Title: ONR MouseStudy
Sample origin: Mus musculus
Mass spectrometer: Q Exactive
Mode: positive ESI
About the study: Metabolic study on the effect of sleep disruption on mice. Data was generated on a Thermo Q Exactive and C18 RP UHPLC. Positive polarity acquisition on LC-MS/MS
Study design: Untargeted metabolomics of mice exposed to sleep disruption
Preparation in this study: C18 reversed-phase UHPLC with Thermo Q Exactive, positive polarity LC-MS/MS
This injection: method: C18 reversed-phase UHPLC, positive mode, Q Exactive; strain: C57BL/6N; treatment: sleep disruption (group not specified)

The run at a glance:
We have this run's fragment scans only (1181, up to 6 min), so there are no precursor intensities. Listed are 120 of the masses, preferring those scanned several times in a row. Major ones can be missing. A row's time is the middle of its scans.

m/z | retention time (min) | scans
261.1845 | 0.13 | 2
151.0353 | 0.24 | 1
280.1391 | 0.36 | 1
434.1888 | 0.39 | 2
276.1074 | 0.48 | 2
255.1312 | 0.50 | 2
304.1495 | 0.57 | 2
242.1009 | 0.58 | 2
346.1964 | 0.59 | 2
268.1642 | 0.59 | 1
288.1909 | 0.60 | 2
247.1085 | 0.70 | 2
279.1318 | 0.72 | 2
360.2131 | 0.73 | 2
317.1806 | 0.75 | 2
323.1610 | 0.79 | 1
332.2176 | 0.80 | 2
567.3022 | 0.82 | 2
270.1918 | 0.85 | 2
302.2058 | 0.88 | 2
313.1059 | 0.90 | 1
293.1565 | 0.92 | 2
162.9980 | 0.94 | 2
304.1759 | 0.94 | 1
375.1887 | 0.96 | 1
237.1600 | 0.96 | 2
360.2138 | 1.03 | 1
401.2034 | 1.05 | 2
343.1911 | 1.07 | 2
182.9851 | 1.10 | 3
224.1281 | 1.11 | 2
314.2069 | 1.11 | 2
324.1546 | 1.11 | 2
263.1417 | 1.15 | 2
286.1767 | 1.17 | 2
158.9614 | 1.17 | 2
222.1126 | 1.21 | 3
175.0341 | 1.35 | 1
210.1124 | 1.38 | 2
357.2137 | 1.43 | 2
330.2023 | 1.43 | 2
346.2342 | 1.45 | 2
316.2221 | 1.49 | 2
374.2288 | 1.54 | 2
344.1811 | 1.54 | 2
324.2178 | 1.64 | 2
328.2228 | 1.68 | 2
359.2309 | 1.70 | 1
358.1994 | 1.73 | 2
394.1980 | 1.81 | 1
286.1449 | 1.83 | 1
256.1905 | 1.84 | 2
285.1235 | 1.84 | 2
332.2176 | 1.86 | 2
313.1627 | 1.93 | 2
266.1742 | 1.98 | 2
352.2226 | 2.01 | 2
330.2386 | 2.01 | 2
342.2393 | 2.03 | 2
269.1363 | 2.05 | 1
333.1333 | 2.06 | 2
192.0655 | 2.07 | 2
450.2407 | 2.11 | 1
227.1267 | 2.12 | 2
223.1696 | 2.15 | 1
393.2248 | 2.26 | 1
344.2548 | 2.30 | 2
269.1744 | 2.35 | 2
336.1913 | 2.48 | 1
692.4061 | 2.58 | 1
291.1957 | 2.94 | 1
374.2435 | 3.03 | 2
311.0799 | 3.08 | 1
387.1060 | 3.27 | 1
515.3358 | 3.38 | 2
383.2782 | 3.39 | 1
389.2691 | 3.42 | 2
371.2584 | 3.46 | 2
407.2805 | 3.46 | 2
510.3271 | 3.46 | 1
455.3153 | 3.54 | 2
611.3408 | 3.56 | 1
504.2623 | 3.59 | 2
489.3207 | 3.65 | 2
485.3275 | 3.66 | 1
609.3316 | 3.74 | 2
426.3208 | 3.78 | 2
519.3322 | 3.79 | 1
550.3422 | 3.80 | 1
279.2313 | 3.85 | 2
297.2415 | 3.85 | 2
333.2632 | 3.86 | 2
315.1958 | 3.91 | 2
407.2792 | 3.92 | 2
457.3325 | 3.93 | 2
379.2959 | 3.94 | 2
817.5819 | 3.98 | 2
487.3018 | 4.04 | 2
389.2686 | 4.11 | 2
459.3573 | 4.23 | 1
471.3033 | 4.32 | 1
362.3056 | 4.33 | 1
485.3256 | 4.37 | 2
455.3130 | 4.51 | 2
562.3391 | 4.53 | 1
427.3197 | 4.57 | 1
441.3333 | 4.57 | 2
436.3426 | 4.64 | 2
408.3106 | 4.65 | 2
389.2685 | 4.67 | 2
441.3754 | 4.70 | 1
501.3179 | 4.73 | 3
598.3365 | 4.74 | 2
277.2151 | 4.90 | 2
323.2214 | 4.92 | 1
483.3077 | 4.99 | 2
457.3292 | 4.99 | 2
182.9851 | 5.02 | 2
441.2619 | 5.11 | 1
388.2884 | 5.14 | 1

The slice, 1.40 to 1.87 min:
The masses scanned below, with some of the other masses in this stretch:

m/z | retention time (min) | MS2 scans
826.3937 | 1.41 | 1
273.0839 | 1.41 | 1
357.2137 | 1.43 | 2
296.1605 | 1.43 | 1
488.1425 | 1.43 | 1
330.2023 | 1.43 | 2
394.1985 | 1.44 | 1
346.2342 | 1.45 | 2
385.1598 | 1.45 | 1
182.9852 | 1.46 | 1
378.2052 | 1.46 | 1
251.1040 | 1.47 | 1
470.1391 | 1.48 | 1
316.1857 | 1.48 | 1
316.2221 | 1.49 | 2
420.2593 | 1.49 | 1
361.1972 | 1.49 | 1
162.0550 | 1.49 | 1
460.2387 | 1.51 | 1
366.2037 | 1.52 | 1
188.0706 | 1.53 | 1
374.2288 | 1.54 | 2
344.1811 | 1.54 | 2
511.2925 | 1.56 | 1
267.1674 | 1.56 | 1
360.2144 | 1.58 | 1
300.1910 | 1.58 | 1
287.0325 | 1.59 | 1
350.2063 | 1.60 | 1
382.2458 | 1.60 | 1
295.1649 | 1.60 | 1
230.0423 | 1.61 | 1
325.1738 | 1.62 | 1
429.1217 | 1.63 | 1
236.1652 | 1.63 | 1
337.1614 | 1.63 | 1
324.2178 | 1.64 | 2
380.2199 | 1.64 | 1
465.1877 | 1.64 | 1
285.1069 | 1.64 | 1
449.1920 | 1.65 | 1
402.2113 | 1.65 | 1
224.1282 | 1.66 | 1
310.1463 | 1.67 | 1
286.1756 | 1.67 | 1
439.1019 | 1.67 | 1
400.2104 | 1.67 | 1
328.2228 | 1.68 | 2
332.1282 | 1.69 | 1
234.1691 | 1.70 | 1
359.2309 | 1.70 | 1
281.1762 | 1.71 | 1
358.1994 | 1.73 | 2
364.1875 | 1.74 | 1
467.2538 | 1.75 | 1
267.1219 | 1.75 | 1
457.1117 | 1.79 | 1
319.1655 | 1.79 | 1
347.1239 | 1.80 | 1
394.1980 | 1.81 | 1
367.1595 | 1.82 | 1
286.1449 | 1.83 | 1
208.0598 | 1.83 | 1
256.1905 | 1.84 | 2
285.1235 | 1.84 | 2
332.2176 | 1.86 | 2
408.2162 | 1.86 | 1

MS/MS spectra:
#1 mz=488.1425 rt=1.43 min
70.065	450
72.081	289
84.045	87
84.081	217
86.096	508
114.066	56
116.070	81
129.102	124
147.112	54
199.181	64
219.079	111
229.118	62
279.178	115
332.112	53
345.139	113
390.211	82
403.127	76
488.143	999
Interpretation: Small ions: 147.112 C6H15N2O2+, 116.070 C5H10NO2+, 86.096 C5H12N+, 84.081 C5H10N+, 84.045 C4H6NO+, 72.081 C4H10N+, 70.065 C4H8N+. No formula scored well. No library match.

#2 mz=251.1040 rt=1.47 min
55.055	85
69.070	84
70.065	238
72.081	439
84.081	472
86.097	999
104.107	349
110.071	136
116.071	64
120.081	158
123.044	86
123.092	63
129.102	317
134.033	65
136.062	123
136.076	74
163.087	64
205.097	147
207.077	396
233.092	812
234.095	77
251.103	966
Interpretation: Ion formula C12H15N2O4+; adduct and structure open.
Peak assignments:
m/z 55.055 C4H7+ (loss of C8H8N2O4)
m/z 69.070 C5H9+ (loss of C7H6N2O4)
m/z 70.065 C4H8N+ (loss of C8H7NO4)
m/z 72.081 C4H10N+ (loss of C8H5NO4)
m/z 84.081 C5H10N+ (loss of C7H5NO4)
m/z 116.071 C5H10NO2+ (loss of C7H5NO2)
m/z 120.081 C8H10N+ (loss of C4H5NO4)
m/z 123.044 C7H7O2+ (loss of C5H8N2O2)
m/z 123.092 C7H11N2+ (loss of C5H4O4)
m/z 136.076 C8H10NO+ (loss of C4H5NO3)
m/z 163.087 C9H11N2O+ (loss of C3H4O3)
m/z 205.097 C11H13N2O2+ (loss of CH2O2)
m/z 207.077 C10H11N2O3+ (loss of C2H4O)
m/z 233.092 C12H13N2O3+ (loss of H2O)
m/z 251.103 C12H15N2O4+ precursor

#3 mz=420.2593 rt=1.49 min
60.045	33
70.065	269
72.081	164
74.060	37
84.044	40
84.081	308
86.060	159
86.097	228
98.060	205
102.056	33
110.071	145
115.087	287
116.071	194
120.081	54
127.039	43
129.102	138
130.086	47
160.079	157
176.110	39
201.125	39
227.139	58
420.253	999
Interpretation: Small ions: 120.081 C8H10N+, 116.071 C5H10NO2+, 115.087 C5H11N2O+, 102.056 C4H8NO2+, 98.060 C5H8NO+, 86.097 C5H12N+, 86.060 C4H8NO+, 84.081 C5H10N+, 84.044 C4H6NO+, 74.060 C3H8NO+, 72.081 C4H10N+, 70.065 C4H8N+, 60.045 C2H6NO+. No formula scored well. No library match.

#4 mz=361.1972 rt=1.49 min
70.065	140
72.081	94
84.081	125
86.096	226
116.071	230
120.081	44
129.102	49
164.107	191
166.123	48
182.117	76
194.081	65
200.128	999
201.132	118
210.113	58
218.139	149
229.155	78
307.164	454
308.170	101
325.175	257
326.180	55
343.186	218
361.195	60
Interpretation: Likely formula C16H28N2O7 ([M+H]+, ion C16H29N2O7+). Class: Carboxylic acids and derivatives.
Peak assignments:
m/z 70.065 C4H8N+
m/z 72.081 C4H10N+
m/z 84.081 C5H10N+
m/z 86.096 C5H12N+
m/z 116.071 C5H10NO2+
m/z 120.081 C8H10N+
m/z 129.102 C6H13N2O+
m/z 164.107 C10H14NO+ (loss of C6H15NO6)
m/z 166.123 C10H16NO+ (loss of C6H13NO6)
m/z 182.117 C10H16NO2+ (loss of C6H13NO5)
m/z 194.081 C10H12NO3+
m/z 200.128 C10H18NO3+ (loss of C6H11NO4)
m/z 210.113 C11H16NO3+ (loss of C5H13NO4)
m/z 218.139 C10H20NO4+ (loss of C6H9NO3)
m/z 229.155 C11H21N2O3+ (loss of C5H8O4)
m/z 307.164 C16H23N2O4+ (loss of 3 H2O)
m/z 325.175 C16H25N2O5+ (loss of 2 H2O)
m/z 343.186 C16H27N2O6+ (loss of H2O)
m/z 361.195 C16H29N2O7+ precursor

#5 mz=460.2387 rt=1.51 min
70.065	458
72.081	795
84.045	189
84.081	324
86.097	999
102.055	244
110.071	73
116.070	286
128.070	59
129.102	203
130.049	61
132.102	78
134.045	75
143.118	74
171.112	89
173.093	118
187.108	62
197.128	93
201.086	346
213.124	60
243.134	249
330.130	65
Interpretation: Likely formula C19H33N5O8 ([M+H]+, ion C19H34N5O8+).
Peak assignments:
m/z 70.065 C4H8N+
m/z 72.081 C4H10N+
m/z 84.045 C4H6NO+
m/z 84.081 C5H10N+
m/z 86.097 C5H12N+
m/z 102.055 C4H8NO2+
m/z 110.071 C5H8N3+
m/z 116.070 C5H10NO2+
m/z 128.070 C6H10NO2+
m/z 129.102 C6H13N2O+
m/z 130.049 C5H8NO3+
m/z 132.102 C6H14NO2+
m/z 134.045 C4H8NO4+
m/z 143.118 C7H15N2O+
m/z 171.112 C8H15N2O2+
m/z 173.093 C7H13N2O3+
m/z 187.108 C8H15N2O3+
m/z 197.128 C10H17N2O2+
m/z 201.086 C8H13N2O4+
m/z 213.124 C10H17N2O3+
m/z 243.134 C11H19N2O4+
m/z 330.130 C13H20N3O7+ (loss of C6H14N2O)

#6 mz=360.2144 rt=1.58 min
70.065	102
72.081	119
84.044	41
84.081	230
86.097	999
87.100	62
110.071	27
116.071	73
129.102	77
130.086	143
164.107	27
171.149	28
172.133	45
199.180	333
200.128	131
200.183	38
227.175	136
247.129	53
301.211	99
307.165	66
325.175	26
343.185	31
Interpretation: [M+H]+ of C16H29N3O6; a weak lead is Leu-Leu-Asp, CC(C)CC(N)C(=O)NC(CC(C)C)C(=O)NC(CC(=O)O)C(=O)O or something close to it.
Structure candidates for C16H29N3O6 [M+H]+, most likely first:
0.30 Leu-Leu-Asp, CC(C)CC(N)C(=O)NC(CC(C)C)C(=O)NC(CC(=O)O)C(=O)O
0.07 Leu-Ile-Asp, CCC(C)C(NC(=O)C(N)CC(C)C)C(=O)NC(CC(=O)O)C(=O)O
0.05 Ile-Leu-Asp, CCC(C)C(N)C(=O)NC(CC(C)C)C(=O)NC(CC(=O)O)C(=O)O
0.05 Ile-Ile-Asp, CCC(C)C(N)C(=O)NC(C(=O)NC(CC(=O)O)C(=O)O)C(C)CC
0.53 none of these
Peak assignments:
m/z 70.065 C4H8N+
m/z 72.081 C4H10N+
m/z 84.044 C4H6NO+
m/z 84.081 C5H10N+
m/z 86.097 C5H12N+
m/z 116.071 C5H10NO2+
m/z 129.102 C6H13N2O+
m/z 130.086 C6H12NO2+
m/z 172.133 C9H18NO2+ (loss of C7H12N2O4)
m/z 199.180 C11H23N2O+ (loss of C5H7NO5)
m/z 200.128 C10H18NO3+ (loss of C6H12N2O3)
m/z 227.175 C12H23N2O2+ (loss of C4H7NO4)
m/z 247.129 C10H19N2O5+ (loss of C6H11NO)
m/z 301.211 C15H29N2O4+ (loss of CHNO2)
m/z 307.165 C16H23N2O4+ (loss of 2 H2O + NH3)

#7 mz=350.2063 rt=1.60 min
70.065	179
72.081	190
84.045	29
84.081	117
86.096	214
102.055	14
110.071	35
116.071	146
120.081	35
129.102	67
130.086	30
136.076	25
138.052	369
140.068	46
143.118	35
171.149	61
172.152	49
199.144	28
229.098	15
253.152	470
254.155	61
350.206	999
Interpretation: [M+Na]+ of C16H29N3O4; a weak lead is Leu-Val-Pro, CC(C)CC(N)C(=O)NC(C(=O)N1CCCC1C(=O)O)C(C)C or something close to it. Class: Carboxylic acids and derivatives. This ion alone may not settle the call.
Peak assignments:
m/z 70.065 C4H8N+
m/z 72.081 C4H10N+
m/z 84.045 C4H6NO+
m/z 84.081 C5H10N+
m/z 86.096 C5H12N+
m/z 110.071 C5H8N3+
m/z 116.071 C5H10NO2+
m/z 120.081 C8H10N+
m/z 129.102 C6H13N2O+
m/z 130.086 C6H12NO2+
m/z 136.076 C8H10NO+
m/z 138.052 C5H9NNaO2+
m/z 140.068 C5H11NNaO2+
m/z 143.118 C7H15N2O+
m/z 171.149 C9H19N2O+ (loss of C7H10NNaO3)
m/z 199.144 C10H19N2O2+ (loss of C6H10NNaO2)
m/z 253.152 C11H22N2NaO3+ (loss of C5H7NO)
m/z 350.206 C16H29N3NaO4+ precursor

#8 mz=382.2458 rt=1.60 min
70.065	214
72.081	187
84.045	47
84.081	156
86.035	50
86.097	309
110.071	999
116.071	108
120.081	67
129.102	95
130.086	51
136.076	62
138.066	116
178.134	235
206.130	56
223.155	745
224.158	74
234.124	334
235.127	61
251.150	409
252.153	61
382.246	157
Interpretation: Likely formula C18H31N5O4 ([M+H]+, ion C18H32N5O4+).
Structure candidates for C18H31N5O4 [M+H]+, most likely first:
0.16 CC(C)CC(NC(=O)C(CC(C)C)NC(=O)C(N)Cc1cnc[nH]1)C(=O)O
0.08 CCC(C)C(NC(=O)C(CC(C)C)NC(=O)C(N)Cc1cnc[nH]1)C(=O)O
0.08 CCC(C)C(NC(=O)C(NC(=O)C(N)Cc1cnc[nH]1)C(C)CC)C(=O)O
0.06 CCC(C)C(NC(=O)C(N)Cc1cnc[nH]1)C(=O)NC(CC(C)C)C(=O)O
0.62 none of these
Peak assignments:
m/z 70.065 C4H8N+
m/z 72.081 C4H10N+
m/z 84.045 C4H6NO+
m/z 84.081 C5H10N+
m/z 86.097 C5H12N+
m/z 110.071 C5H8N3+
m/z 116.071 C5H10NO2+
m/z 120.081 C8H10N+
m/z 129.102 C6H13N2O+
m/z 130.086 C6H12NO2+
m/z 136.076 C8H10NO+
m/z 138.066 C6H8N3O+
m/z 178.134 C10H16N3+
m/z 206.130 C11H16N3O+ (loss of C7H16N2O3)
m/z 223.155 C11H19N4O+ (loss of C7H13NO3)
m/z 234.124 C12H16N3O2+ (loss of C6H16N2O2)
m/z 251.150 C12H19N4O2+ (loss of C6H13NO2)
m/z 382.246 C18H32N5O4+ precursor

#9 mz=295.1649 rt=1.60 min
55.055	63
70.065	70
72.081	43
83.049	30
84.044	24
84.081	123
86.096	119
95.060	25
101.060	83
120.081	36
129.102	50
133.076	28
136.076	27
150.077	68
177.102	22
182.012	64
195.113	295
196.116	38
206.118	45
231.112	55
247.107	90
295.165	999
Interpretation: Best ion formula, uncertain: C15H23N2O4+.
Peak assignments:
m/z 55.055 C4H7+
m/z 70.065 C4H8N+
m/z 72.081 C4H10N+
m/z 83.049 C5H7O+
m/z 84.044 C4H6NO+
m/z 84.081 C5H10N+
m/z 86.096 C5H12N+
m/z 95.060 C5H7N2+
m/z 101.060 C5H9O2+ (loss of C10H14N2O2)
m/z 120.081 C8H10N+ (loss of C7H13NO4)
m/z 129.102 C6H13N2O+ (loss of C9H10O3)
m/z 133.076 C8H9N2+ (loss of C7H14O4)
m/z 136.076 C8H10NO+ (loss of C7H13NO3)
m/z 177.102 C10H13N2O+ (loss of C5H10O3)
m/z 195.113 C10H15N2O2+ (loss of C5H8O2)
m/z 206.118 C12H16NO2+ (loss of C3H7NO2)
m/z 231.112 C13H15N2O2+
m/z 247.107 C13H15N2O3+
m/z 295.165 C15H23N2O4+ precursor

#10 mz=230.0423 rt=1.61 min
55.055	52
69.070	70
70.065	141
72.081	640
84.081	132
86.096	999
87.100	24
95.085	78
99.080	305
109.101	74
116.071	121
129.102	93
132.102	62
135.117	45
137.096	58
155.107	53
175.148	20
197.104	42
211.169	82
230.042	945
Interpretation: Best ion formula, uncertain: C10H9NNaO4+. This ion alone may not settle the call. Some main peaks are unassigned, so the spectrum may be mixed.

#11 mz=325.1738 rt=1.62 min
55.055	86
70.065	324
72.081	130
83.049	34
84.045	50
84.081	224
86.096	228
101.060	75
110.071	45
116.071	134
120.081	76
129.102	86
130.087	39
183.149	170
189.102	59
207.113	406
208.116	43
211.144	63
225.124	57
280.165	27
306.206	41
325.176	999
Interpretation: Small ions: 130.087 C6H12NO2+, 120.081 C8H10N+, 116.071 C5H10NO2+, 86.096 C5H12N+, 84.081 C5H10N+, 84.045 C4H6NO+, 83.049 C5H7O+, 72.081 C4H10N+, 70.065 C4H8N+, 55.055 C4H7+. Candidate ion formulas, none certain: C16H25N2O5+, score 0.11. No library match.

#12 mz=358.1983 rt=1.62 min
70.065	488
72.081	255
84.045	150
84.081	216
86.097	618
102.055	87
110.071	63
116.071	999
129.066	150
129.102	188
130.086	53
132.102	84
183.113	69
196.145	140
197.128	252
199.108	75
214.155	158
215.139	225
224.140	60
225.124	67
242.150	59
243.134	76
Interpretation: Likely formula C16H27N3O6 ([M+H]+, ion C16H28N3O6+). Class: Carboxylic acids and derivatives.
Structure candidates for C16H27N3O6 [M+H]+, most likely first:
0.09 Glu-Leu-Pro, CC(C)CC(NC(=O)C(N)CCC(=O)O)C(=O)N1CCCC1C(=O)O
0.05 Ile-Glu-Pro, CCC(C)C(N)C(=O)NC(CCC(=O)O)C(=O)N1CCCC1C(=O)O
0.04 Leu-Glu-Pro, CC(C)CC(N)C(=O)NC(CCC(=O)O)C(=O)N1CCCC1C(=O)O
0.03 Glu-Ile-Pro, CCC(C)C(NC(=O)C(N)CCC(=O)O)C(=O)N1CCCC1C(=O)O
0.79 none of these
Peak assignments:
m/z 70.065 C4H8N+
m/z 72.081 C4H10N+
m/z 84.045 C4H6NO+
m/z 84.081 C5H10N+
m/z 86.097 C5H12N+
m/z 102.055 C4H8NO2+
m/z 110.071 C5H8N3+
m/z 116.071 C5H10NO2+
m/z 129.066 C5H9N2O2+
m/z 129.102 C6H13N2O+
m/z 130.086 C6H12NO2+
m/z 132.102 C6H14NO2+
m/z 183.113 C9H15N2O2+ (loss of C7H13NO4)
m/z 196.145 C10H18N3O+ (loss of C6H10O5)
m/z 197.128 C10H17N2O2+ (loss of C6H11NO4)
m/z 199.108 C9H15N2O3+ (loss of C7H13NO3)
m/z 214.155 C10H20N3O2+ (loss of C6H8O4)
m/z 215.139 C10H19N2O3+ (loss of C6H9NO3)
m/z 224.140 C11H18N3O2+ (loss of C5H10O4)
m/z 225.124 C11H17N2O3+ (loss of C5H11NO3)
m/z 242.150 C11H20N3O3+ (loss of C5H8O3)
m/z 243.134 C11H19N2O4+ (loss of C5H9NO2)

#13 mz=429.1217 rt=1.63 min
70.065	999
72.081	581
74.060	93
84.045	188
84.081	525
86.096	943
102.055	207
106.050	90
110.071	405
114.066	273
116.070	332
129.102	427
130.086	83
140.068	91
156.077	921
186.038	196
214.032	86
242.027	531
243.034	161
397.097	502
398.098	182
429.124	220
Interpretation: Mass differences fit CH4O to 397.097. Small ions: 116.070 C5H10NO2+, 114.066 C4H8N3O+, 110.071 C5H8N3+, 106.050 C3H8NO3+, 102.055 C4H8NO2+, 86.096 C5H12N+, 84.081 C5H10N+, 84.045 C4H6NO+, 74.060 C3H8NO+, 72.081 C4H10N+, 70.065 C4H8N+. Candidate ion formulas, none certain: C20H21N4O5S+, score 0.15. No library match.

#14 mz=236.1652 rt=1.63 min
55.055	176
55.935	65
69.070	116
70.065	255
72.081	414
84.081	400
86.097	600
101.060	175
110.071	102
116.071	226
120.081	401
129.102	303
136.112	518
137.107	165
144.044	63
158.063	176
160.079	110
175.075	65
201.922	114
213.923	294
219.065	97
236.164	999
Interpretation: Best ion formula, uncertain: C14H22NO2+.
Peak assignments:
m/z 55.055 C4H7+ (loss of C10H15NO2)
m/z 69.070 C5H9+ (loss of C9H13NO2)
m/z 70.065 C4H8N+ (loss of C10H14O2)
m/z 72.081 C4H10N+ (loss of C10H12O2)
m/z 84.081 C5H10N+ (loss of C9H12O2)
m/z 86.097 C5H12N+ (loss of C9H10O2)
m/z 101.060 C5H9O2+ (loss of C9H13N)
m/z 116.071 C5H10NO2+ (loss of C9H12)
m/z 120.081 C8H10N+ (loss of C6H12O2)
m/z 136.112 C9H14N+ (loss of C5H8O2)
m/z 236.164 C14H22NO2+ precursor

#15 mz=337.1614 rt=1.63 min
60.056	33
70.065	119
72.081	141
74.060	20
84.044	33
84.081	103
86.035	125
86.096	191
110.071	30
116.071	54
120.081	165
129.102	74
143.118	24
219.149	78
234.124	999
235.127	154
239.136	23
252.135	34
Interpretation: Reads as metal adduct ion.

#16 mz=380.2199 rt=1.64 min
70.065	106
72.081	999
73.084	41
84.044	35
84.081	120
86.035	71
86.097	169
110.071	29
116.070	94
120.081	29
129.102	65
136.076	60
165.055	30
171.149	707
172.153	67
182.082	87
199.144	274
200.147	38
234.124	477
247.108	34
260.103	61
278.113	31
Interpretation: [M+H]+ of C19H29N3O5; a weak lead is Val-Val-Tyr, CC(C)C(N)C(=O)NC(C(=O)NC(Cc1ccc(O)cc1)C(=O)O)C(C)C or something close to it. Class: Polypeptides.
Peak assignments:
m/z 70.065 C4H8N+
m/z 72.081 C4H10N+
m/z 84.081 C5H10N+
m/z 86.097 C5H12N+
m/z 116.070 C5H10NO2+
m/z 129.102 C6H13N2O+
m/z 136.076 C8H10NO+
m/z 171.149 C9H19N2O+
m/z 182.082 C9H12NO3+ (loss of C10H18N2O2)
m/z 199.144 C10H19N2O2+ (loss of C9H11NO3)
m/z 234.124 C12H16N3O2+ (loss of C7H14O3)

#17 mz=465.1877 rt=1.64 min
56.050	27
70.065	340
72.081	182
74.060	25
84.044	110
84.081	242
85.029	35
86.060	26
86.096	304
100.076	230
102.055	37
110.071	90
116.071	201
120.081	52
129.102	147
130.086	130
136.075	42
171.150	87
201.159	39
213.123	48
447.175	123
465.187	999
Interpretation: Small ions: 171.150 C9H19N2O+, 120.081 C8H10N+, 116.071 C5H10NO2+, 102.055 C4H8NO2+, 86.096 C5H12N+, 86.060 C4H8NO+, 85.029 C4H5O2+, 84.081 C5H10N+, 84.044 C4H6NO+, 74.060 C3H8NO+, 72.081 C4H10N+, 70.065 C4H8N+, 56.050 C3H6N+. Candidate ion formulas, none certain: C23H25N6O5+, score 0.40; C22H29N2O9+, score 0.35. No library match.

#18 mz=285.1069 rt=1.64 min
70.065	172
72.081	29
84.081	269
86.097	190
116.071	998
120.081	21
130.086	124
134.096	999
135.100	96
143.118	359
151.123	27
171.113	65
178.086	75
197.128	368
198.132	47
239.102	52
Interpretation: Candidate ion formulas, none certain: C12H17N2O6+, score 0.78. The first would be C12H16N2O6 as [M+H]+. If C12H17N2O6+: peaks explained: 239.102 C11H15N2O4+, 197.128 C10H17N2O2+, 178.086 C10H12NO2+, 171.113 C8H15N2O2+, 134.096 C9H12N+, 130.086 C6H12NO2+, 116.071 C5H10NO2+, 86.097 C5H12N+, 84.081 C5H10N+, 70.065 C4H8N+. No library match.

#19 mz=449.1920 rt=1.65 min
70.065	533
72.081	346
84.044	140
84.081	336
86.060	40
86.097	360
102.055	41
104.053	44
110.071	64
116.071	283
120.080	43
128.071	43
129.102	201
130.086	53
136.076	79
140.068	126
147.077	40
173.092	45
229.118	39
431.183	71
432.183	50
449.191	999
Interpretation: Mass differences fit H2O to 431.183. Candidate ion formulas, none certain: C22H29N2O8+, score 0.81. The first would be C22H28N2O8 as [M+H]+. If C22H29N2O8+: fragments: 431.183 C22H27N2O7+, 229.118 C10H17N2O4+, 173.092 C7H13N2O3+, 147.077 C5H11N2O3+, 136.076 C8H10NO+, 130.086 C6H12NO2+, 129.102 C6H13N2O+, 128.071 C6H10NO2+, 120.080 C8H10N+, 116.071 C5H10NO2+, 102.055 C4H8NO2+, 86.097 C5H12N+, 86.060 C4H8NO+, 84.081 C5H10N+, 84.044 C4H6NO+, 72.081 C4H10N+, 70.065 C4H8N+. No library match.

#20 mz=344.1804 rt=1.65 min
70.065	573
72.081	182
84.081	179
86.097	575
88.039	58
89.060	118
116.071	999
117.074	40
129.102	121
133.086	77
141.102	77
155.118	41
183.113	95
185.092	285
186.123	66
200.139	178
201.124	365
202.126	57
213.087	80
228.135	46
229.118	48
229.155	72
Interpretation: Likely formula C15H25N3O6 ([M+H]+, ion C15H26N3O6+). Class: Carboxylic acids and derivatives.
Structure candidates for C15H25N3O6 [M+H]+, most likely first:
0.06 Asp-Ile-Pro, CCC(C)C(NC(=O)C(N)CC(=O)O)C(=O)N1CCCC1C(=O)O
0.04 Asp-Leu-Pro, CC(C)CC(NC(=O)C(N)CC(=O)O)C(=O)N1CCCC1C(=O)O
0.90 none of these
Peak assignments:
m/z 70.065 C4H8N+
m/z 72.081 C4H10N+
m/z 84.081 C5H10N+
m/z 86.097 C5H12N+
m/z 88.039 C3H6NO2+
m/z 89.060 C4H9O2+
m/z 116.071 C5H10NO2+
m/z 129.102 C6H13N2O+
m/z 133.086 C6H13O3+
m/z 141.102 C7H13N2O+
m/z 155.118 C8H15N2O+ (loss of C7H11NO5)
m/z 183.113 C9H15N2O2+ (loss of C6H11NO4)
m/z 185.092 C8H13N2O3+ (loss of C7H13NO3)
m/z 186.123 C8H16N3O2+ (loss of C7H10O4)
m/z 200.139 C9H18N3O2+ (loss of C6H8O4)
m/z 201.124 C9H17N2O3+ (loss of C6H9NO3)
m/z 213.087 C9H13N2O4+ (loss of C6H13NO2)
m/z 228.135 C10H18N3O3+ (loss of C5H8O3)
m/z 229.118 C10H17N2O4+ (loss of C5H9NO2)
m/z 229.155 C11H21N2O3+ (loss of C4H5NO3)

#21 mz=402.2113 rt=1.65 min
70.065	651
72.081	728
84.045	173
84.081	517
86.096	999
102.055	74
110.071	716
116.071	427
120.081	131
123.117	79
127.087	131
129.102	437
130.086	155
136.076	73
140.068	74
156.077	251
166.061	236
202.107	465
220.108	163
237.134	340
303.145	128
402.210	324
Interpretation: Likely formula C19H31NO8 ([M+H]+, ion C19H32NO8+). Class: Carboxylic acids and derivatives. This scan alone may not settle the call.
Structure candidates for C19H31NO8 [M+H]+, most likely first:
0.18 CC1(C)CC(OC(=O)CCC(=O)O)CC(C)(C)N1CCOC(=O)CCC(=O)O (in silico)
0.82 none of these
Peak assignments:
m/z 70.065 C4H8N+
m/z 72.081 C4H10N+
m/z 84.045 C4H6NO+
m/z 84.081 C5H10N+
m/z 86.096 C5H12N+
m/z 102.055 C4H8NO2+
m/z 116.071 C5H10NO2+
m/z 120.081 C8H10N+
m/z 123.117 C9H15+
m/z 130.086 C6H12NO2+
m/z 136.076 C8H10NO+
m/z 202.107 C9H16NO4+
m/z 237.134 C10H21O6+ (loss of C9H11NO2)
m/z 303.145 C14H23O7+ (loss of C5H9NO)
m/z 402.210 C19H32NO8+ precursor

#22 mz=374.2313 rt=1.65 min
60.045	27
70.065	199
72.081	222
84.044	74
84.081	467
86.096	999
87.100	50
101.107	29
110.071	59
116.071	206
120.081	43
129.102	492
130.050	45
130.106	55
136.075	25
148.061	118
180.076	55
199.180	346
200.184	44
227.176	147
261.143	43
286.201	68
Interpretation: [M+H]+ of C17H31N3O6; a weak lead is Ile-Ile-Glu, CCC(C)C(N)C(=O)NC(C(=O)NC(CCC(=O)O)C(=O)O)C(C)CC or something close to it.
Structure candidates for C17H31N3O6 [M+H]+, most likely first:
0.16 Ile-Ile-Glu, CCC(C)C(N)C(=O)NC(C(=O)NC(CCC(=O)O)C(=O)O)C(C)CC
0.10 Leu-Leu-Glu, CC(C)CC(N)C(=O)NC(CC(C)C)C(=O)NC(CCC(=O)O)C(=O)O
0.07 Ile-Leu-Glu, CCC(C)C(N)C(=O)NC(CC(C)C)C(=O)NC(CCC(=O)O)C(=O)O
0.05 Leu-Ile-Glu, CCC(C)C(NC(=O)C(N)CC(C)C)C(=O)NC(CCC(=O)O)C(=O)O
0.62 none of these
Peak assignments:
m/z 70.065 C4H8N+
m/z 72.081 C4H10N+
m/z 84.044 C4H6NO+
m/z 84.081 C5H10N+
m/z 86.096 C5H12N+
m/z 110.071 C5H8N3+
m/z 116.071 C5H10NO2+
m/z 120.081 C8H10N+
m/z 129.102 C6H13N2O+
m/z 130.050 C5H8NO3+
m/z 148.061 C5H10NO4+
m/z 180.076 C8H10N3O2+
m/z 199.180 C11H23N2O+ (loss of C6H9NO5)
m/z 227.176 C12H23N2O2+ (loss of C5H9NO4)
m/z 261.143 C11H21N2O5+ (loss of C6H11NO)
m/z 286.201 C15H28NO4+ (loss of C2H4N2O2)

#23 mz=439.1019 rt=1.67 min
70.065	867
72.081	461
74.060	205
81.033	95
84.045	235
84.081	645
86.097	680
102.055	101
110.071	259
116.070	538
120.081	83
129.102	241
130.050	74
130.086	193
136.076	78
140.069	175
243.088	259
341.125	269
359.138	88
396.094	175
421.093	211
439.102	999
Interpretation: Likely formula C17H19N4O8P ([M+H]+, ion C17H20N4O8P+). Class: Pteridines and derivatives.
Structure candidates for C17H19N4O8P [M+H]+, most likely first:
0.14 Cc1cc2nc3c(O)nc(=O)nc-3n(CC(O)C(O)C3COP(=O)(O)O3)c2cc1C
0.03 Cc1cc2nc3c(=O)[nH]c(=O)nc-3n(CC(O)C3OP(=O)(O)OCC3O)c2cc1C (in silico)
0.83 none of these
Peak assignments:
m/z 70.065 C4H8N+
m/z 72.081 C4H10N+
m/z 74.060 C3H8NO+
m/z 81.033 C5H5O+
m/z 84.045 C4H6NO+
m/z 84.081 C5H10N+
m/z 86.097 C5H12N+
m/z 102.055 C4H8NO2+
m/z 110.071 C5H8N3+
m/z 116.070 C5H10NO2+
m/z 120.081 C8H10N+
m/z 129.102 C6H13N2O+
m/z 130.050 C5H8NO3+
m/z 130.086 C6H12NO2+
m/z 136.076 C8H10NO+
m/z 140.069 C5H8N4O+•
m/z 341.125 C17H17N4O4+ (loss of H3PO4)
m/z 396.094 C16H19N3O7P+ (loss of HNCO)
m/z 421.093 C17H18N4O7P+ (loss of H2O)
m/z 439.102 C17H20N4O8P+ precursor

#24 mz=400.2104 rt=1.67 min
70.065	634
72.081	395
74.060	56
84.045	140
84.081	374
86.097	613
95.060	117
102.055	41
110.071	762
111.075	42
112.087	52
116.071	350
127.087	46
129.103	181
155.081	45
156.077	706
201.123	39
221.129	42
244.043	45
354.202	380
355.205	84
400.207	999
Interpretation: Small ions: 129.103 C6H13N2O+, 116.071 C5H10NO2+, 102.055 C4H8NO2+, 95.060 C5H7N2+, 86.097 C5H12N+, 84.081 C5H10N+, 84.045 C4H6NO+, 74.060 C3H8NO+, 72.081 C4H10N+, 70.065 C4H8N+. No formula scored well. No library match.

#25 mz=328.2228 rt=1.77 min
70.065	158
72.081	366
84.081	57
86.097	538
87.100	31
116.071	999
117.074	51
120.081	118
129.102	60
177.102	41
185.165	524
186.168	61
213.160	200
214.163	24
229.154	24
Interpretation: Elutes with scan 7, and the two masses fit one molecule, C16H29N3O4, as [M+Na]+ there and [M+H]+ here. The ion is then C16H30N3O4+.
Structure candidates for C16H29N3O4 [M+H]+, most likely first:
0.10 Ile-Val-Pro, CCC(C)C(N)C(=O)NC(C(=O)N1CCCC1C(=O)O)C(C)C
0.08 Val-Ile-Pro, CCC(C)C(NC(=O)C(N)C(C)C)C(=O)N1CCCC1C(=O)O
0.06 Leu-Val-Pro, CC(C)CC(N)C(=O)NC(C(=O)N1CCCC1C(=O)O)C(C)C
0.04 Val-Leu-Pro, CC(C)CC(NC(=O)C(N)C(C)C)C(=O)N1CCCC1C(=O)O
0.72 none of these
Peak assignments:
m/z 70.065 C4H8N+
m/z 72.081 C4H10N+
m/z 84.081 C5H10N+
m/z 86.097 C5H12N+
m/z 116.071 C5H10NO2+
m/z 120.081 C8H10N+
m/z 129.102 C6H13N2O+ (loss of C10H17NO3)
m/z 177.102 C10H13N2O+
m/z 185.165 C10H21N2O+ (loss of C6H9NO3)
m/z 213.160 C11H21N2O2+ (loss of C5H9NO2)

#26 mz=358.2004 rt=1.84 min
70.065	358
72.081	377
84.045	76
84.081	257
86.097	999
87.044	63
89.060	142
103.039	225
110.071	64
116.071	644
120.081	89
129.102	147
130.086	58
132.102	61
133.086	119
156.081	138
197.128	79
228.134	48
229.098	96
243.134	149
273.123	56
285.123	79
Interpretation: Small ions: 156.081 C11H10N+, 130.086 C6H12NO2+, 120.081 C8H10N+, 116.071 C5H10NO2+, 110.071 C5H8N3+, 103.039 C4H7O3+, 89.060 C4H9O2+, 87.044 C4H7O2+, 86.097 C5H12N+, 84.081 C5H10N+, 84.045 C4H6NO+, 72.081 C4H10N+, 70.065 C4H8N+. No formula scored well. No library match.

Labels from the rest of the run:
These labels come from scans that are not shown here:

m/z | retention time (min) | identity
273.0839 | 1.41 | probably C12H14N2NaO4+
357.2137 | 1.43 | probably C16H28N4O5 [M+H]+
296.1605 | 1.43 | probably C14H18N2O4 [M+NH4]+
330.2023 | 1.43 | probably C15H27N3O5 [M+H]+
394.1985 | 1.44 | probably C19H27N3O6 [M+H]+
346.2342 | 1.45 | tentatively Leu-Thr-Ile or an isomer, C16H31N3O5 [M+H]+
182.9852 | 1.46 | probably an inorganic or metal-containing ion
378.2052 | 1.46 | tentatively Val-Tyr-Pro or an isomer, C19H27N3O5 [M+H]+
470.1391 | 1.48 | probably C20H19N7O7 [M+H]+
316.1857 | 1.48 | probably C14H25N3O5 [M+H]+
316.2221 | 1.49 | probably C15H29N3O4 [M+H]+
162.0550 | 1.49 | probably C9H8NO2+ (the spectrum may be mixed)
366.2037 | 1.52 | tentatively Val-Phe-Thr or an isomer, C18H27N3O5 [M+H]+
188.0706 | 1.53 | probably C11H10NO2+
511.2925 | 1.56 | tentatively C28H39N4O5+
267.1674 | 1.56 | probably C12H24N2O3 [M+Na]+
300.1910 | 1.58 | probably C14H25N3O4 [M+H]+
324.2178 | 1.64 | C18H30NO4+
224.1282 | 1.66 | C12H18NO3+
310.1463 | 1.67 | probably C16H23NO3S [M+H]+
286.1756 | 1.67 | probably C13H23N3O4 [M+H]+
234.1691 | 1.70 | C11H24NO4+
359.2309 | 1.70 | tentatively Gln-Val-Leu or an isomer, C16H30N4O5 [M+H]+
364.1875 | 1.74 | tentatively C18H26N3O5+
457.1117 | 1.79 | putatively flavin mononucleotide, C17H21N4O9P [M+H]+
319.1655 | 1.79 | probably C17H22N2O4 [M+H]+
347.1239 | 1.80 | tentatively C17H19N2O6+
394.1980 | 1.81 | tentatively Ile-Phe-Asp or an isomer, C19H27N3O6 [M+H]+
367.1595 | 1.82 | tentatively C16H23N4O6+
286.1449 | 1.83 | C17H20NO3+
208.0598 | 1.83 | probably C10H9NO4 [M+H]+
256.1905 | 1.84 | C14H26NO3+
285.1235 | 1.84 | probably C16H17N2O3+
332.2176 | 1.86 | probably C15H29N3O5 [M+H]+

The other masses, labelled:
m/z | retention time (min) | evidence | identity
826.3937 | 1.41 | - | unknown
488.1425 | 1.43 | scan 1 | unknown
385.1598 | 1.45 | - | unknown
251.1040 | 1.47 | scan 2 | C12H15N2O4+
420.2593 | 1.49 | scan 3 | unknown
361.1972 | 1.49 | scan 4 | probably C16H28N2O7 [M+H]+
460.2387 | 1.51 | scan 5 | probably C19H33N5O8 [M+H]+
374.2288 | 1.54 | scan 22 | tentatively Ile-Ile-Glu or an isomer, C17H31N3O6 [M+H]+
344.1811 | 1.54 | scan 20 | probably C15H25N3O6 [M+H]+
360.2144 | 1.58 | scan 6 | tentatively Leu-Leu-Asp or an isomer, C16H29N3O6 [M+H]+
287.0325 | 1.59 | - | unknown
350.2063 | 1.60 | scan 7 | tentatively Leu-Val-Pro or an isomer, C16H29N3O4 [M+Na]+
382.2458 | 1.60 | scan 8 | probably C18H31N5O4 [M+H]+
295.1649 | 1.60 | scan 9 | tentatively C15H23N2O4+
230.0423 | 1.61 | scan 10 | tentatively C10H9NNaO4+ (the spectrum may be mixed)
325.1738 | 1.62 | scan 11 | unknown
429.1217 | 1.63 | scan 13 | unknown
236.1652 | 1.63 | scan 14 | tentatively C14H22NO2+
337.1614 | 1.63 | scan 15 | probably a metal adduct ion
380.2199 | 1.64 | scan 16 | tentatively Val-Val-Tyr or an isomer, C19H29N3O5 [M+H]+
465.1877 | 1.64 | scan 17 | unknown
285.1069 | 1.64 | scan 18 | unknown
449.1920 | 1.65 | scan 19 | unknown
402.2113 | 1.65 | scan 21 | probably C19H31NO8 [M+H]+
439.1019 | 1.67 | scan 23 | probably C17H19N4O8P [M+H]+
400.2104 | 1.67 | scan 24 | unknown
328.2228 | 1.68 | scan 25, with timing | probably [M+H]+ of the molecule that gives 350.2063 (tentatively Leu-Val-Pro or an isomer)
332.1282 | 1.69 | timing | probably [M+Na]+ of the molecule that gives 310.1463 (C16H23NO3S)
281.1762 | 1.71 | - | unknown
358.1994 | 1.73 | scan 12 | probably C16H27N3O6 [M+H]+
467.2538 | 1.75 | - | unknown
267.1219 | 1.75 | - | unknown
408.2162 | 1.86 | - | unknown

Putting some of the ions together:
- At 1.60 min, 2 masses probably come from one molecule, tentatively Leu-Val-Pro or an isomer (C16H29N3O4): 350.2063 [M+Na]+ and 328.2228 [M+H]+.
- At 1.67 min, 2 masses probably come from one molecule, C16H23NO3S: 310.1463 [M+H]+ and 332.1282 [M+Na]+.